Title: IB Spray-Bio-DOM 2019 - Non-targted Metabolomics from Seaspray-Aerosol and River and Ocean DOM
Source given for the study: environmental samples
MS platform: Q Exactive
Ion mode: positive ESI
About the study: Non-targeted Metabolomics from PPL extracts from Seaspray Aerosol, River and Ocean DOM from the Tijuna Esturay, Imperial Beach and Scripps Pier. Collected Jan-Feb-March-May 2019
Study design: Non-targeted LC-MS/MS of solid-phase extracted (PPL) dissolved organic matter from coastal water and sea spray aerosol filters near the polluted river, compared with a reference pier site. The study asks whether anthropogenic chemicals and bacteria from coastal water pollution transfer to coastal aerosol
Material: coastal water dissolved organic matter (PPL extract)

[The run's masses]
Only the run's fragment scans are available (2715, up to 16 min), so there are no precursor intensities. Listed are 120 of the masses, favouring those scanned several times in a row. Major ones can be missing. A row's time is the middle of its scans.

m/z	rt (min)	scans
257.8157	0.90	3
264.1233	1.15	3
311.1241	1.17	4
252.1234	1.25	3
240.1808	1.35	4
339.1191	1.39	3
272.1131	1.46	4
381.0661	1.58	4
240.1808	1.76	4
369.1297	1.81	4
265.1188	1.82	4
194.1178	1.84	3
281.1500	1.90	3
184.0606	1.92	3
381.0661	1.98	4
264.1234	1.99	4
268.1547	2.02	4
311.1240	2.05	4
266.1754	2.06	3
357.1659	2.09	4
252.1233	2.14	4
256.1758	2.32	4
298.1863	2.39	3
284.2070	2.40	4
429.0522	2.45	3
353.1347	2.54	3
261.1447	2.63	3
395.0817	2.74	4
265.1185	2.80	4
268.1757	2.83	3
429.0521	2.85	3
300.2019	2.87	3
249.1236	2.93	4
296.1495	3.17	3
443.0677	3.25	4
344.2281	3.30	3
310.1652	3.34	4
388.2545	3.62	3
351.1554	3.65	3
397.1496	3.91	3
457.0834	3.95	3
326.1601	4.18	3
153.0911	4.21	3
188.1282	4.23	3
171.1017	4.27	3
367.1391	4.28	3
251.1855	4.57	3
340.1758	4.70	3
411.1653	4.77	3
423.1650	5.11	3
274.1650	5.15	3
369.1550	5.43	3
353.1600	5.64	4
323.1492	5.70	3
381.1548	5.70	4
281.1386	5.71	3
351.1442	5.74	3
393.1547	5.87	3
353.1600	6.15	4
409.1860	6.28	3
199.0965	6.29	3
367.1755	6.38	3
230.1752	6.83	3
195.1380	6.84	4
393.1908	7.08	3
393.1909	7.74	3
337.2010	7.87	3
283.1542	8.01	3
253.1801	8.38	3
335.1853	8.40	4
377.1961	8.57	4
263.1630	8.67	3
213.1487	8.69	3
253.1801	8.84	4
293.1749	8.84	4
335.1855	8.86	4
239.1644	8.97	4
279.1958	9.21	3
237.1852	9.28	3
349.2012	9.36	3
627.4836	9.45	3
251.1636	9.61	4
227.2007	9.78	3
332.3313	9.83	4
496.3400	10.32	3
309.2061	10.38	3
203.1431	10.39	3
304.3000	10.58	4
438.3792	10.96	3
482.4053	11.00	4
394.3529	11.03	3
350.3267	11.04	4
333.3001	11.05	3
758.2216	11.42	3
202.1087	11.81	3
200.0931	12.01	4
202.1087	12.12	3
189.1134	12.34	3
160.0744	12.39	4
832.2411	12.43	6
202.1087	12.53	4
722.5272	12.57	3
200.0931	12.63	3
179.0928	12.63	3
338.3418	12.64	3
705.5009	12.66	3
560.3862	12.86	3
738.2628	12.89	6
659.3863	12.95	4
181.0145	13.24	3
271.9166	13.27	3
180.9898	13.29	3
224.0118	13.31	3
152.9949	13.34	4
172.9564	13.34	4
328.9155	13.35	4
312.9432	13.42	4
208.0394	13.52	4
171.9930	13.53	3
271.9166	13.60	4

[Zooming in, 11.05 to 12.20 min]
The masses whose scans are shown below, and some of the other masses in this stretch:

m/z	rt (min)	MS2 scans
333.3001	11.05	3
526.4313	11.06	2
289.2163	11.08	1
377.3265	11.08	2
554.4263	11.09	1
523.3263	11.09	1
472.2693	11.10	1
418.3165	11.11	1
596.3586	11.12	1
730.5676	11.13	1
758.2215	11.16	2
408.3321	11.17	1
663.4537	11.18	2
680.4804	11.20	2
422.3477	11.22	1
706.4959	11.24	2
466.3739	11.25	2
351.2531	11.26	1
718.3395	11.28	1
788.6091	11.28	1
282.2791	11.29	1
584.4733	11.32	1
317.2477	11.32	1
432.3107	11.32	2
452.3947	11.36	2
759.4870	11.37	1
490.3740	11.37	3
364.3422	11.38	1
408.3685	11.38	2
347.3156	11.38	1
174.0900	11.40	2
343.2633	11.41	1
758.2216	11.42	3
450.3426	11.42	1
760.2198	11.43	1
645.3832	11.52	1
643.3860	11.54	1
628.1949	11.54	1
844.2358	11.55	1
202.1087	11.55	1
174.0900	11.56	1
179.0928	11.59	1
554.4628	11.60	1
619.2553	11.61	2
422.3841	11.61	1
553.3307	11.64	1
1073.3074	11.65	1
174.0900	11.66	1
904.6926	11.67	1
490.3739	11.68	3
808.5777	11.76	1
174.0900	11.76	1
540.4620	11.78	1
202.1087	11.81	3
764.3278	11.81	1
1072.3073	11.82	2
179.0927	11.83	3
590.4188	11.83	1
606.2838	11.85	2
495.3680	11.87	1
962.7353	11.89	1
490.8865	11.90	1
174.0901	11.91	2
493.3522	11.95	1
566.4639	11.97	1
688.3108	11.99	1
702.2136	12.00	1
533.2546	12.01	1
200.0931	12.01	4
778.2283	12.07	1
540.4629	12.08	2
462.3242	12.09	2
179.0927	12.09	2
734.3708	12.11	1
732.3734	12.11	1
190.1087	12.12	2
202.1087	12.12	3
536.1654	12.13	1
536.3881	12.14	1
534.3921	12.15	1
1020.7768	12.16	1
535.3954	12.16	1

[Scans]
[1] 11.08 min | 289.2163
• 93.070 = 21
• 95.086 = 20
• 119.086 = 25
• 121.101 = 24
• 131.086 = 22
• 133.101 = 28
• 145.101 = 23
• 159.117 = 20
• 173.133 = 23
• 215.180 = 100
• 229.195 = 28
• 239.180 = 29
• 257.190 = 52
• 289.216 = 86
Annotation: Composition C19H29O2+; not identified further.
Annotated peaks: m/z 289.216 C19H29O2+ (precursor) | m/z 257.190 C18H25O+ (CH4O lost) | m/z 239.180 C18H23+ | m/z 229.195 C17H25+ (C2H4O2 lost) | m/z 215.180 C16H23+ (C3H6O2 lost) | m/z 173.133 C13H17+ | m/z 159.117 C12H15+ | m/z 145.101 C11H13+ | m/z 133.101 C10H13+ | m/z 131.086 C10H11+ | m/z 119.086 C9H11+ | m/z 95.086 C7H11+ | m/z 93.070 C7H9+

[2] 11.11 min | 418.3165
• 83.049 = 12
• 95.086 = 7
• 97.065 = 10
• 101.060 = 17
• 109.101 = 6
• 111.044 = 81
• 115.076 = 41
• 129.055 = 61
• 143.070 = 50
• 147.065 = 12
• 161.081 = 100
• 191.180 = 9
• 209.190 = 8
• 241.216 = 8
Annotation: C22H44NO6+; most likely C22H40O6 as [M+NH4]+. No structure assigned. Likely class: Fatty Acyls.
Annotated peaks: m/z 241.216 C15H29O2+ | m/z 209.190 C14H25O+ | m/z 191.180 C14H23+ | m/z 161.081 C7H13O4+ | m/z 147.065 C6H11O4+ | m/z 143.070 C7H11O3+ | m/z 129.055 C6H9O3+ | m/z 115.076 C6H11O2+ | m/z 111.044 C6H7O2+ | m/z 109.101 C8H13+ | m/z 101.060 C5H9O2+ | m/z 97.065 C6H9O+ | m/z 95.086 C7H11+ | m/z 83.049 C5H7O+

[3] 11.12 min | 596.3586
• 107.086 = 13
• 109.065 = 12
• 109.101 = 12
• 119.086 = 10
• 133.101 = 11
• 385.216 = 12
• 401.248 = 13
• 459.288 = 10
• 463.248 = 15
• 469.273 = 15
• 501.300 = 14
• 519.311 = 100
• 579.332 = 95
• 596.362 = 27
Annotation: Ion formula probably C35H50NO7+.
Annotated peaks: m/z 596.362 C35H50NO7+ (precursor) | m/z 579.332 C35H47O7+ (NH3 lost) | m/z 519.311 C33H43O5+ (C2H7NO2 lost) | m/z 501.300 C33H41O4+ | m/z 469.273 C32H37O3+ | m/z 463.248 C29H35O5+ | m/z 401.248 C28H33O2+ | m/z 133.101 C10H13+ | m/z 119.086 C9H11+ | m/z 109.101 C8H13+ | m/z 109.065 C7H9O+ | m/z 107.086 C8H11+

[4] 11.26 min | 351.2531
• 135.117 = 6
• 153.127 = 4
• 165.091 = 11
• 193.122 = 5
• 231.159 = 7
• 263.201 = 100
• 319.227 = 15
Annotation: C21H35O4+; most likely C21H34O4 as [M+H]+. No structure assigned.
Annotated peaks: m/z 319.227 C20H31O3+ (CH4O lost) | m/z 263.201 C17H27O2+ (C4H8O2 lost) | m/z 231.159 C12H23O4+ | m/z 193.122 C12H17O2+ | m/z 165.091 C10H13O2+ | m/z 153.127 C10H17O+ | m/z 135.117 C10H15+

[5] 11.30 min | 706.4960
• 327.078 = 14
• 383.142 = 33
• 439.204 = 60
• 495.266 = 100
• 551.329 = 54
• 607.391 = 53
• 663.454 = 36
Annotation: Formula candidates: C44H69NO4P+, score 0.10. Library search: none.

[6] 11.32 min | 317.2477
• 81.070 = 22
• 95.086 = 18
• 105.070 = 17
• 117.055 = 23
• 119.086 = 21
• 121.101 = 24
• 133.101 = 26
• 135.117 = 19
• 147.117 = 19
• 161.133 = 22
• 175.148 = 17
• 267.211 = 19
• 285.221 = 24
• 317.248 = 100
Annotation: Composition C21H33O2+; not identified further.
Annotated peaks: m/z 317.248 C21H33O2+ (precursor) | m/z 285.221 C20H29O+ (CH4O lost) | m/z 267.211 C20H27+ | m/z 175.148 C13H19+ | m/z 161.133 C12H17+ | m/z 147.117 C11H15+ | m/z 135.117 C10H15+ | m/z 133.101 C10H13+ | m/z 119.086 C9H11+ | m/z 105.070 C8H9+ | m/z 95.086 C7H11+ | m/z 81.070 C6H9+

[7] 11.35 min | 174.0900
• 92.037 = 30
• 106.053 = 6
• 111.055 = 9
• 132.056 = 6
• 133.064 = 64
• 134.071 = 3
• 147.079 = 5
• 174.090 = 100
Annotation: By mass alone: 134.071 C7H8N3+, 132.056 C7H6N3+. No formula scored well. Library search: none.

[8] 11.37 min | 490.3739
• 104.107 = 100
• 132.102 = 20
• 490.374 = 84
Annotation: Likely LDGCC 16:0, CCCCCCCCCCCCCCCC(=O)OCC(O)COC(OCC[N+](C)(C)C)C(=O)[O-] or a close isomer (C26H51NO7, [M+H]+).
Annotated peaks: m/z 490.374 C26H52NO7+ (precursor) | m/z 132.102 C6H14NO2+ | m/z 104.107 C5H14NO+

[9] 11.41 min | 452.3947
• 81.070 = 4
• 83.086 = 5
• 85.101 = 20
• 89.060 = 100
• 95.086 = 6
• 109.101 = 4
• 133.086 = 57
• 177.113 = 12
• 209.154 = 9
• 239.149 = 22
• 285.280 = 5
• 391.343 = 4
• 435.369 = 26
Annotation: [M+NH4]+ of C24H50O6; a weak lead is CCCCCCCCCCCCCCOCCOCCOCCOCCOCCO or something close to it. Likely class: Organooxygen compounds.
Ranked candidates for C24H50O6 [M+NH4]+: 41% CCCCCCCCCCCCCCOCCOCCOCCOCCOCCO | 59% not listed
Annotated peaks: m/z 435.369 C24H51O6+ (NH3 lost) | m/z 391.343 C22H47O5+ (C2H7NO lost) | m/z 239.149 C10H23O6+ | m/z 209.154 C13H21O2+ | m/z 109.101 C8H13+ | m/z 95.086 C7H11+ | m/z 85.101 C6H13+ | m/z 83.086 C6H11+ | m/z 81.070 C6H9+

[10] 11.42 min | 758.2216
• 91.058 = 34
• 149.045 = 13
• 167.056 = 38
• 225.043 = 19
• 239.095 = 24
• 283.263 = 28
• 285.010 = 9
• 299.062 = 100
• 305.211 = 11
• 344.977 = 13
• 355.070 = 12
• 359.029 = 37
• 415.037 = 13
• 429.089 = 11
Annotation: Likely siloxane background ion.

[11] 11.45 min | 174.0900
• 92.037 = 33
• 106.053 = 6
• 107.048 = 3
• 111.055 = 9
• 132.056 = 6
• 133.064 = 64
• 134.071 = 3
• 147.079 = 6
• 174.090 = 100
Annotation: By mass alone: 134.071 C7H8N3+, 132.056 C7H6N3+. No formula scored well. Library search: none.

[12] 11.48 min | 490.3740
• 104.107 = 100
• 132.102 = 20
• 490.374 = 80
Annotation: Likely LDGCC 16:0, CCCCCCCCCCCCCCCC(=O)OCC(O)COC(OCC[N+](C)(C)C)C(=O)[O-] or a close isomer (C26H51NO7, [M+H]+).
Annotated peaks: m/z 490.374 C26H52NO7+ (precursor) | m/z 132.102 C6H14NO2+ | m/z 104.107 C5H14NO+

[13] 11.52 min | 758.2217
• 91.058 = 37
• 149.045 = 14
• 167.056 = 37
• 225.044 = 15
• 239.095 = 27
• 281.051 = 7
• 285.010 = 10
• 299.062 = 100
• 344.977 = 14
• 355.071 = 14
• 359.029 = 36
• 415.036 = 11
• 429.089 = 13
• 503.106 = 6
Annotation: Likely siloxane background ion.

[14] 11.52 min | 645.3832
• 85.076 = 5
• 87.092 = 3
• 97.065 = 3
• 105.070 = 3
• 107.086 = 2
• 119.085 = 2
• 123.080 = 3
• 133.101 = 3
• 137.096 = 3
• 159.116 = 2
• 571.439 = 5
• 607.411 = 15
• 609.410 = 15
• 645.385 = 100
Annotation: By mass alone: 137.096 C9H13O+, 133.101 C10H13+, 107.086 C8H11+, 105.070 C8H9+, 97.065 C6H9O+, 87.092 C4H11N2+, 85.076 C4H9N2+. No formula scored well. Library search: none.

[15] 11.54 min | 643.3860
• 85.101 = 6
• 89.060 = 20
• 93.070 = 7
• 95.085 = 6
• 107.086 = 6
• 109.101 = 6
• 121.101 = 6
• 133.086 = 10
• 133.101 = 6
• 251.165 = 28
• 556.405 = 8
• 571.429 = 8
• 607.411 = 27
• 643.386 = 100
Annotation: By mass alone: 133.101 C10H13+, 133.086 C6H13O3+, 109.101 C8H13+, 107.086 C8H11+, 95.085 C7H11+, 93.070 C7H9+, 89.060 C4H9O2+, 85.101 C6H13+. Often a marker: 133.086 (polyethylene glycol unit), 89.060 (polyethylene glycol unit); isomers are possible. No formula scored well. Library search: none.

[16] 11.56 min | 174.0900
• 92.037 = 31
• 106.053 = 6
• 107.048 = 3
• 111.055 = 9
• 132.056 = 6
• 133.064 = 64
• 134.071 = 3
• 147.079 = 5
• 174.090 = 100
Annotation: By mass alone: 134.071 C7H8N3+, 132.056 C7H6N3+. No formula scored well. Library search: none.

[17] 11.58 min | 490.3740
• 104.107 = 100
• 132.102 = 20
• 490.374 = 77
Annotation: Likely LDGCC 16:0, CCCCCCCCCCCCCCCC(=O)OCC(O)COC(OCC[N+](C)(C)C)C(=O)[O-] or a close isomer (C26H51NO7, [M+H]+).
Annotated peaks: m/z 490.374 C26H52NO7+ (precursor) | m/z 132.102 C6H14NO2+ | m/z 104.107 C5H14NO+

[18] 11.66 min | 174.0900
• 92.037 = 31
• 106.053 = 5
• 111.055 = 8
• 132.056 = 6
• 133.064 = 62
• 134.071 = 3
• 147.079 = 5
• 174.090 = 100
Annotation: By mass alone: 134.071 C7H8N3+, 132.056 C7H6N3+. No formula scored well. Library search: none.

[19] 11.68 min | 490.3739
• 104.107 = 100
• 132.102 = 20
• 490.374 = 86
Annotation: Likely LDGCC 16:0, CCCCCCCCCCCCCCCC(=O)OCC(O)COC(OCC[N+](C)(C)C)C(=O)[O-] or a close isomer (C26H51NO7, [M+H]+).
Annotated peaks: m/z 490.374 C26H52NO7+ (precursor) | m/z 132.102 C6H14NO2+ | m/z 104.107 C5H14NO+

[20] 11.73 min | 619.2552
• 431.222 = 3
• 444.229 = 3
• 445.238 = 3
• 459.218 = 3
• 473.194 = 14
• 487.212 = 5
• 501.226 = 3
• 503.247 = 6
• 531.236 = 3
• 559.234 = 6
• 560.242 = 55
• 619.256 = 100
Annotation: C36H35N4O6+; most likely C36H34N4O6 as [M+H]+. No structure assigned. This scan alone may not settle the call.
Annotated peaks: m/z 619.256 C36H35N4O6+ (precursor) | m/z 559.234 C34H31N4O4+ (C2H4O2 lost) | m/z 503.247 C34H33NO3+• | m/z 473.194 C27H27N3O5+• | m/z 444.229 C27H30N3O3+ | m/z 431.222 C28H31O4+

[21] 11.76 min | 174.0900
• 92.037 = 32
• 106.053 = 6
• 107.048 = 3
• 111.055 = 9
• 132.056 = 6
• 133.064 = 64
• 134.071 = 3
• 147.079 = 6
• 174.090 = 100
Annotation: By mass alone: 134.071 C7H8N3+, 132.056 C7H6N3+. No formula scored well. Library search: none.

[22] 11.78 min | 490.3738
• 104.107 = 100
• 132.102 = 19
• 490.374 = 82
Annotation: Likely LDGCC 16:0, CCCCCCCCCCCCCCCC(=O)OCC(O)COC(OCC[N+](C)(C)C)C(=O)[O-] or a close isomer (C26H51NO7, [M+H]+).
Annotated peaks: m/z 490.374 C26H52NO7+ (precursor) | m/z 132.102 C6H14NO2+ | m/z 104.107 C5H14NO+

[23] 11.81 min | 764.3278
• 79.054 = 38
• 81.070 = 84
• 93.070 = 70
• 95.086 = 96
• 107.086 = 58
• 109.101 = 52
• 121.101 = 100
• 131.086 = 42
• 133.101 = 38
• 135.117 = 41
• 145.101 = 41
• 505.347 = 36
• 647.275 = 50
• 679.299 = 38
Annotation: By mass alone: 145.101 C11H13+, 135.117 C10H15+, 133.101 C10H13+, 131.086 C10H11+, 109.101 C8H13+, 107.086 C8H11+, 95.086 C7H11+, 93.070 C7H9+, 81.070 C6H9+, 79.054 C6H7+. No formula scored well. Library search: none.

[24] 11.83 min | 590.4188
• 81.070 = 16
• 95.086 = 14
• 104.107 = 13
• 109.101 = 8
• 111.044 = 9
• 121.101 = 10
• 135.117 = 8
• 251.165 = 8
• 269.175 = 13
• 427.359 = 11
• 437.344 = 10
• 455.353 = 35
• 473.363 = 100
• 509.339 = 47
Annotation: By mass alone: 135.117 C10H15+, 111.044 C6H7O2+, 109.101 C8H13+, 104.107 C5H14NO+, 95.086 C7H11+, 81.070 C6H9+. No formula scored well. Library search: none.

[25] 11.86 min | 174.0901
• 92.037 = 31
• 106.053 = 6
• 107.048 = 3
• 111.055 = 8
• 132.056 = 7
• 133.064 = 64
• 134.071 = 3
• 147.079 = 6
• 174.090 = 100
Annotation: By mass alone: 132.056 C7H6N3+. No formula scored well. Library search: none.

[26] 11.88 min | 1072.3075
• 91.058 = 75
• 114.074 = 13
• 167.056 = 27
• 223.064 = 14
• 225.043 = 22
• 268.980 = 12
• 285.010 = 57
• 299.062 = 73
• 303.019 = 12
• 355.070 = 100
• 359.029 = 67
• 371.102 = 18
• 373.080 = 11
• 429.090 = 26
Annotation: Likely siloxane background ion.

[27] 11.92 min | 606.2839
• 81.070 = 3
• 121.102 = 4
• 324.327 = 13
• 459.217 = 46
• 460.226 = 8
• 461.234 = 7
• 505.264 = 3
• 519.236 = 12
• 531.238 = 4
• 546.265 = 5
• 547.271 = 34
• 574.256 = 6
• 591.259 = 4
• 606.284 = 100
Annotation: Precursor loses C6H10O4 to 460.226. By mass alone: 81.070 C6H9+. No formula scored well. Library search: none.

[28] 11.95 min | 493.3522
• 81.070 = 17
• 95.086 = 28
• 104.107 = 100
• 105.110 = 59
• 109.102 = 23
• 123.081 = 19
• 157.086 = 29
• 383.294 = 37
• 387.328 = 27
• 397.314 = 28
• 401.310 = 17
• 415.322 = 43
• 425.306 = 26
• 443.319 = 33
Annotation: Ion formula probably C29H49O6+.

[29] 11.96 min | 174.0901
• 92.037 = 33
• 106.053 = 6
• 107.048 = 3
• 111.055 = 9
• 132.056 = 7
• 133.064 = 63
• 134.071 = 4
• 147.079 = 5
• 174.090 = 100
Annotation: By mass alone: 134.071 C7H8N3+, 132.056 C7H6N3+. No formula scored well. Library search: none.

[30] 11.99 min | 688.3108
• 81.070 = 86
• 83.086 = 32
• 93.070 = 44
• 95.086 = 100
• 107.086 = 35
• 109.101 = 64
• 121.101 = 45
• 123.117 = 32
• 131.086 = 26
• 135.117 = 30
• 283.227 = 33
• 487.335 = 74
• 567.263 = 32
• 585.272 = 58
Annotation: By mass alone: 135.117 C10H15+, 131.086 C10H11+, 123.117 C9H15+, 109.101 C8H13+, 107.086 C8H11+, 95.086 C7H11+, 93.070 C7H9+, 83.086 C6H11+, 81.070 C6H9+. No formula scored well. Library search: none.

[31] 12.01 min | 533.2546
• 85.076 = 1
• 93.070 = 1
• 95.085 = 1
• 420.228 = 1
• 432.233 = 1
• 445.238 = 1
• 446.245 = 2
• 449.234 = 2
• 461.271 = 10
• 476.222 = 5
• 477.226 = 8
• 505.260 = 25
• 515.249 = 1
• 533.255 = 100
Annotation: C33H33N4O3+; most likely C33H32N4O3 as [M+H]+. No structure assigned. Likely class: Tetrapyrroles and derivatives.
Annotated peaks: m/z 533.255 C33H33N4O3+ (precursor) | m/z 505.260 C32H33N4O2+ (CO lost) | m/z 476.222 C32H30NO3+ (CH3N3 lost) | m/z 461.271 C31H33N4+ (C2O3 lost) | m/z 449.234 C29H29N4O+ (C4H4O2 lost) | m/z 445.238 C30H29N4+ (C3H4O3 lost) | m/z 432.233 C31H30NO+ | m/z 95.085 C7H11+ | m/z 93.070 C7H9+ | m/z 85.076 C4H9N2+

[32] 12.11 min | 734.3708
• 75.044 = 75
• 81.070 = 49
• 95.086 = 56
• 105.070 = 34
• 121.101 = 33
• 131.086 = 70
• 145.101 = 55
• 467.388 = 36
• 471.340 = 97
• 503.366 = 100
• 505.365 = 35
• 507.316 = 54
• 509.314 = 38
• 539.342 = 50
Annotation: By mass alone: 145.101 C11H13+, 131.086 C10H11+, 105.070 C8H9+, 95.086 C7H11+, 81.070 C6H9+, 75.044 C3H7O2+. No formula scored well. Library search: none.

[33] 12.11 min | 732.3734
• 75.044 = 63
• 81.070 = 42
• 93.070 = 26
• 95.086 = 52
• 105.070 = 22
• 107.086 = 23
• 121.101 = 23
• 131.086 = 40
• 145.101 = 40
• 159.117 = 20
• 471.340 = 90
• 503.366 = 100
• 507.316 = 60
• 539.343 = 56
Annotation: By mass alone: 159.117 C12H15+, 145.101 C11H13+, 131.086 C10H11+, 107.086 C8H11+, 105.070 C8H9+, 95.086 C7H11+, 93.070 C7H9+, 81.070 C6H9+, 75.044 C3H7O2+. Formula candidates: C35H59NO13P+, score 0.09. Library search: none.

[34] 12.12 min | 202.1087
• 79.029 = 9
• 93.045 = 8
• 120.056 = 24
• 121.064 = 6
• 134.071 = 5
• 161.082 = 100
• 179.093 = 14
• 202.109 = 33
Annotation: Composition C10H12N5+; not identified further.
Annotated peaks: m/z 202.109 C10H12N5+ (precursor) | m/z 161.082 C8H9N4+ (C2H3N lost) | m/z 134.071 C7H8N3+ (C3H4N2 lost) | m/z 120.056 C6H6N3+ (C4H6N2 lost) | m/z 93.045 C5H5N2+ | m/z 79.029 C4H3N2+

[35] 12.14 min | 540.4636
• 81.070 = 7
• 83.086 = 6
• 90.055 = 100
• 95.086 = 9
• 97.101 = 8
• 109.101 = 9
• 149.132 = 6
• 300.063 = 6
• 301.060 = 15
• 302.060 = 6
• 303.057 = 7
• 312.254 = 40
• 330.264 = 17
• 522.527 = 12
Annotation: C32H62NO5+; most likely C32H61NO5 as [M+H]+. No structure assigned. Likely class: Carboxylic acids and derivatives.
Annotated peaks: m/z 330.264 C18H36NO4+ | m/z 312.254 C18H34NO3+ | m/z 149.132 C11H17+ | m/z 109.101 C8H13+ | m/z 97.101 C7H13+ | m/z 95.086 C7H11+ | m/z 90.055 C3H8NO2+ | m/z 83.086 C6H11+ | m/z 81.070 C6H9+

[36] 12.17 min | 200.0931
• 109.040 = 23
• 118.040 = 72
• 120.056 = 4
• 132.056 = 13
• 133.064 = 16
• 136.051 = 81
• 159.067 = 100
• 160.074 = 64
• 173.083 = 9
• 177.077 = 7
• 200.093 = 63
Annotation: Composition C10H10N5+; not identified further.
Annotated peaks: m/z 200.093 C10H10N5+ (precursor) | m/z 173.083 C9H9N4+ (HCN lost) | m/z 160.074 C8H8N4+• | m/z 159.067 C8H7N4+ (C2H3N lost) | m/z 133.064 C7H7N3+• | m/z 132.056 C7H6N3+ (C3H4N2 lost) | m/z 120.056 C6H6N3+ (C4H4N2 lost) | m/z 118.040 C6H4N3+ (C4H6N2 lost)

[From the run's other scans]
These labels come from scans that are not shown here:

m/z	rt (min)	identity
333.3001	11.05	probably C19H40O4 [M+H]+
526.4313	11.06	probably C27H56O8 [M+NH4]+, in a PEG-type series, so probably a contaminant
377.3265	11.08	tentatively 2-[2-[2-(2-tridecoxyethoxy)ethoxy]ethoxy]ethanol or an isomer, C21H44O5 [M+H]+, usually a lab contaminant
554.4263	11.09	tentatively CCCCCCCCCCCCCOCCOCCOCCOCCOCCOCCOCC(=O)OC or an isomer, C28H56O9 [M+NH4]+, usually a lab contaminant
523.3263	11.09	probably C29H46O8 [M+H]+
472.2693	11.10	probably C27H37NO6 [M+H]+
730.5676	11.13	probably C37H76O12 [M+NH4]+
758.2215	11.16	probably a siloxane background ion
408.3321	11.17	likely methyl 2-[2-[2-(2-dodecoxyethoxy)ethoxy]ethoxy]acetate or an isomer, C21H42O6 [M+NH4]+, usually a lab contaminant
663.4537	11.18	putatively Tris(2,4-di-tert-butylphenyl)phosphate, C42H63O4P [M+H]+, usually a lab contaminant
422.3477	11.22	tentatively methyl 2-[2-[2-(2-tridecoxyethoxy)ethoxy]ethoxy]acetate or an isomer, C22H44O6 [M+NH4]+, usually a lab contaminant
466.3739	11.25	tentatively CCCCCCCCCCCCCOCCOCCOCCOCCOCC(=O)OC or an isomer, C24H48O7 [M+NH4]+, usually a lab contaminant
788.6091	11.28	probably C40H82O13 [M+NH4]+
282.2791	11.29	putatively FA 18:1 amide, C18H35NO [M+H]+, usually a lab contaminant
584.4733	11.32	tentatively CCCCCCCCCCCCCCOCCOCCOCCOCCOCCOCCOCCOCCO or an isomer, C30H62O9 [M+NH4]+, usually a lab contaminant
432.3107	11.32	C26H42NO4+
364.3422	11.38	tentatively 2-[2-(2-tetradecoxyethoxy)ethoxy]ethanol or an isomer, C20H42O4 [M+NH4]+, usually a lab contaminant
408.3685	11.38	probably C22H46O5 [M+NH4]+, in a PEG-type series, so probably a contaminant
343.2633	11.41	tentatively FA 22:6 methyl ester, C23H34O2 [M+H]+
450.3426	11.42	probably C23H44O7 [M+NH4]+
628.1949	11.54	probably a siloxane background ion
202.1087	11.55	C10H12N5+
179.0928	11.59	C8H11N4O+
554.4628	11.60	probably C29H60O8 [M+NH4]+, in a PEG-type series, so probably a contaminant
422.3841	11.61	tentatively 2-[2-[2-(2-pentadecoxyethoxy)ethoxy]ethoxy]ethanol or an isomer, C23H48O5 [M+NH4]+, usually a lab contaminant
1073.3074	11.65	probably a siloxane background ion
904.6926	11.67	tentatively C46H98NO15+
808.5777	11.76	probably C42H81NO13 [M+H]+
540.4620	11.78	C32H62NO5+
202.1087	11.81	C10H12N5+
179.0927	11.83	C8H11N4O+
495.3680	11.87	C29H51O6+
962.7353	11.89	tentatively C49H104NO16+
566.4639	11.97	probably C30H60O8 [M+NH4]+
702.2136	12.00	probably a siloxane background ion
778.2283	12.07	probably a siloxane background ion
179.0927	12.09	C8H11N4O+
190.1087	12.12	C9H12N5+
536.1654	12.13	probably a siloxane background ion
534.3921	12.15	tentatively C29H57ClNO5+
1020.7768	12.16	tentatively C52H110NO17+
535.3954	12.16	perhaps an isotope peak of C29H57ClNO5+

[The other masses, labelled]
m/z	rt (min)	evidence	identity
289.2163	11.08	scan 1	C19H29O2+
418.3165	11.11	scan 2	probably C22H40O6 [M+NH4]+
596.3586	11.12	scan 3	tentatively C35H50NO7+
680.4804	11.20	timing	probably [M+NH4]+ of the molecule that gives 663.4537 (putatively Tris(2,4-di-tert-butylphenyl)phosphate), usually a lab contaminant
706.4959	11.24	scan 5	unlabelled
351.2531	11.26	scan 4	probably C21H34O4 [M+H]+
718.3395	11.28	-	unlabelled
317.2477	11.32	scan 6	C21H33O2+
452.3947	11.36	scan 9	tentatively CCCCCCCCCCCCCCOCCOCCOCCOCCOCCO or an isomer, C24H50O6 [M+NH4]+, usually a lab contaminant
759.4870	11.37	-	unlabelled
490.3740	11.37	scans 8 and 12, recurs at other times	likely LDGCC 16:0 or an isomer, C26H51NO7 [M+H]+ (perhaps background, or a peak's tail)
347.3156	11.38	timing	probably [M+H]+ of the molecule that gives 364.3422 (tentatively 2-[2-(2-tetradecoxyethoxy)ethoxy]ethanol or an isomer), usually a lab contaminant
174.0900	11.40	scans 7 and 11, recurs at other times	unlabelled (perhaps background, or a peak's tail)
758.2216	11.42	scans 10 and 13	probably a siloxane background ion
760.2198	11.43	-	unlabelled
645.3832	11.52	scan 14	unlabelled
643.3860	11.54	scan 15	unlabelled
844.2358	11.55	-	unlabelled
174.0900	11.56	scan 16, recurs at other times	unlabelled (perhaps background, or a peak's tail)
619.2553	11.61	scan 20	probably C36H34N4O6 [M+H]+
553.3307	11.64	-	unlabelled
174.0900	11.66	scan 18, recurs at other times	unlabelled (perhaps background, or a peak's tail)
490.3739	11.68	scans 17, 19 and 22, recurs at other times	likely LDGCC 16:0 or an isomer, C26H51NO7 [M+H]+ (perhaps background, or a peak's tail)
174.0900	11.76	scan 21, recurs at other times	unlabelled (perhaps background, or a peak's tail)
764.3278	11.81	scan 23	unlabelled
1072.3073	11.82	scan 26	probably a siloxane background ion
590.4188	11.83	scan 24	unlabelled
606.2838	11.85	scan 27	unlabelled
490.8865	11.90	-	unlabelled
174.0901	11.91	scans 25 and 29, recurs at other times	unlabelled (perhaps background, or a peak's tail)
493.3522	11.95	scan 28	tentatively C29H49O6+
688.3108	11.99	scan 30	unlabelled
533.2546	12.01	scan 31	probably C33H32N4O3 [M+H]+
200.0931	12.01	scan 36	C10H10N5+
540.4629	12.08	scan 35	probably C32H61NO5 [M+H]+
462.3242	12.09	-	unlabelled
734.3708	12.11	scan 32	unlabelled
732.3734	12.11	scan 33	unlabelled
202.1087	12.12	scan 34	C10H12N5+
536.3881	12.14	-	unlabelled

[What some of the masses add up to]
- At 11.18 min, 2 masses probably come from one molecule, putatively Tris(2,4-di-tert-butylphenyl)phosphate (C42H63O4P), usually a lab contaminant: 663.4537 [M+H]+ and 680.4804 [M+NH4]+.
- At 11.38 min, 2 masses probably come from one molecule, tentatively 2-[2-(2-tetradecoxyethoxy)ethoxy]ethanol or an isomer (C20H42O4), usually a lab contaminant: 364.3422 [M+NH4]+ and 347.3156 [M+H]+.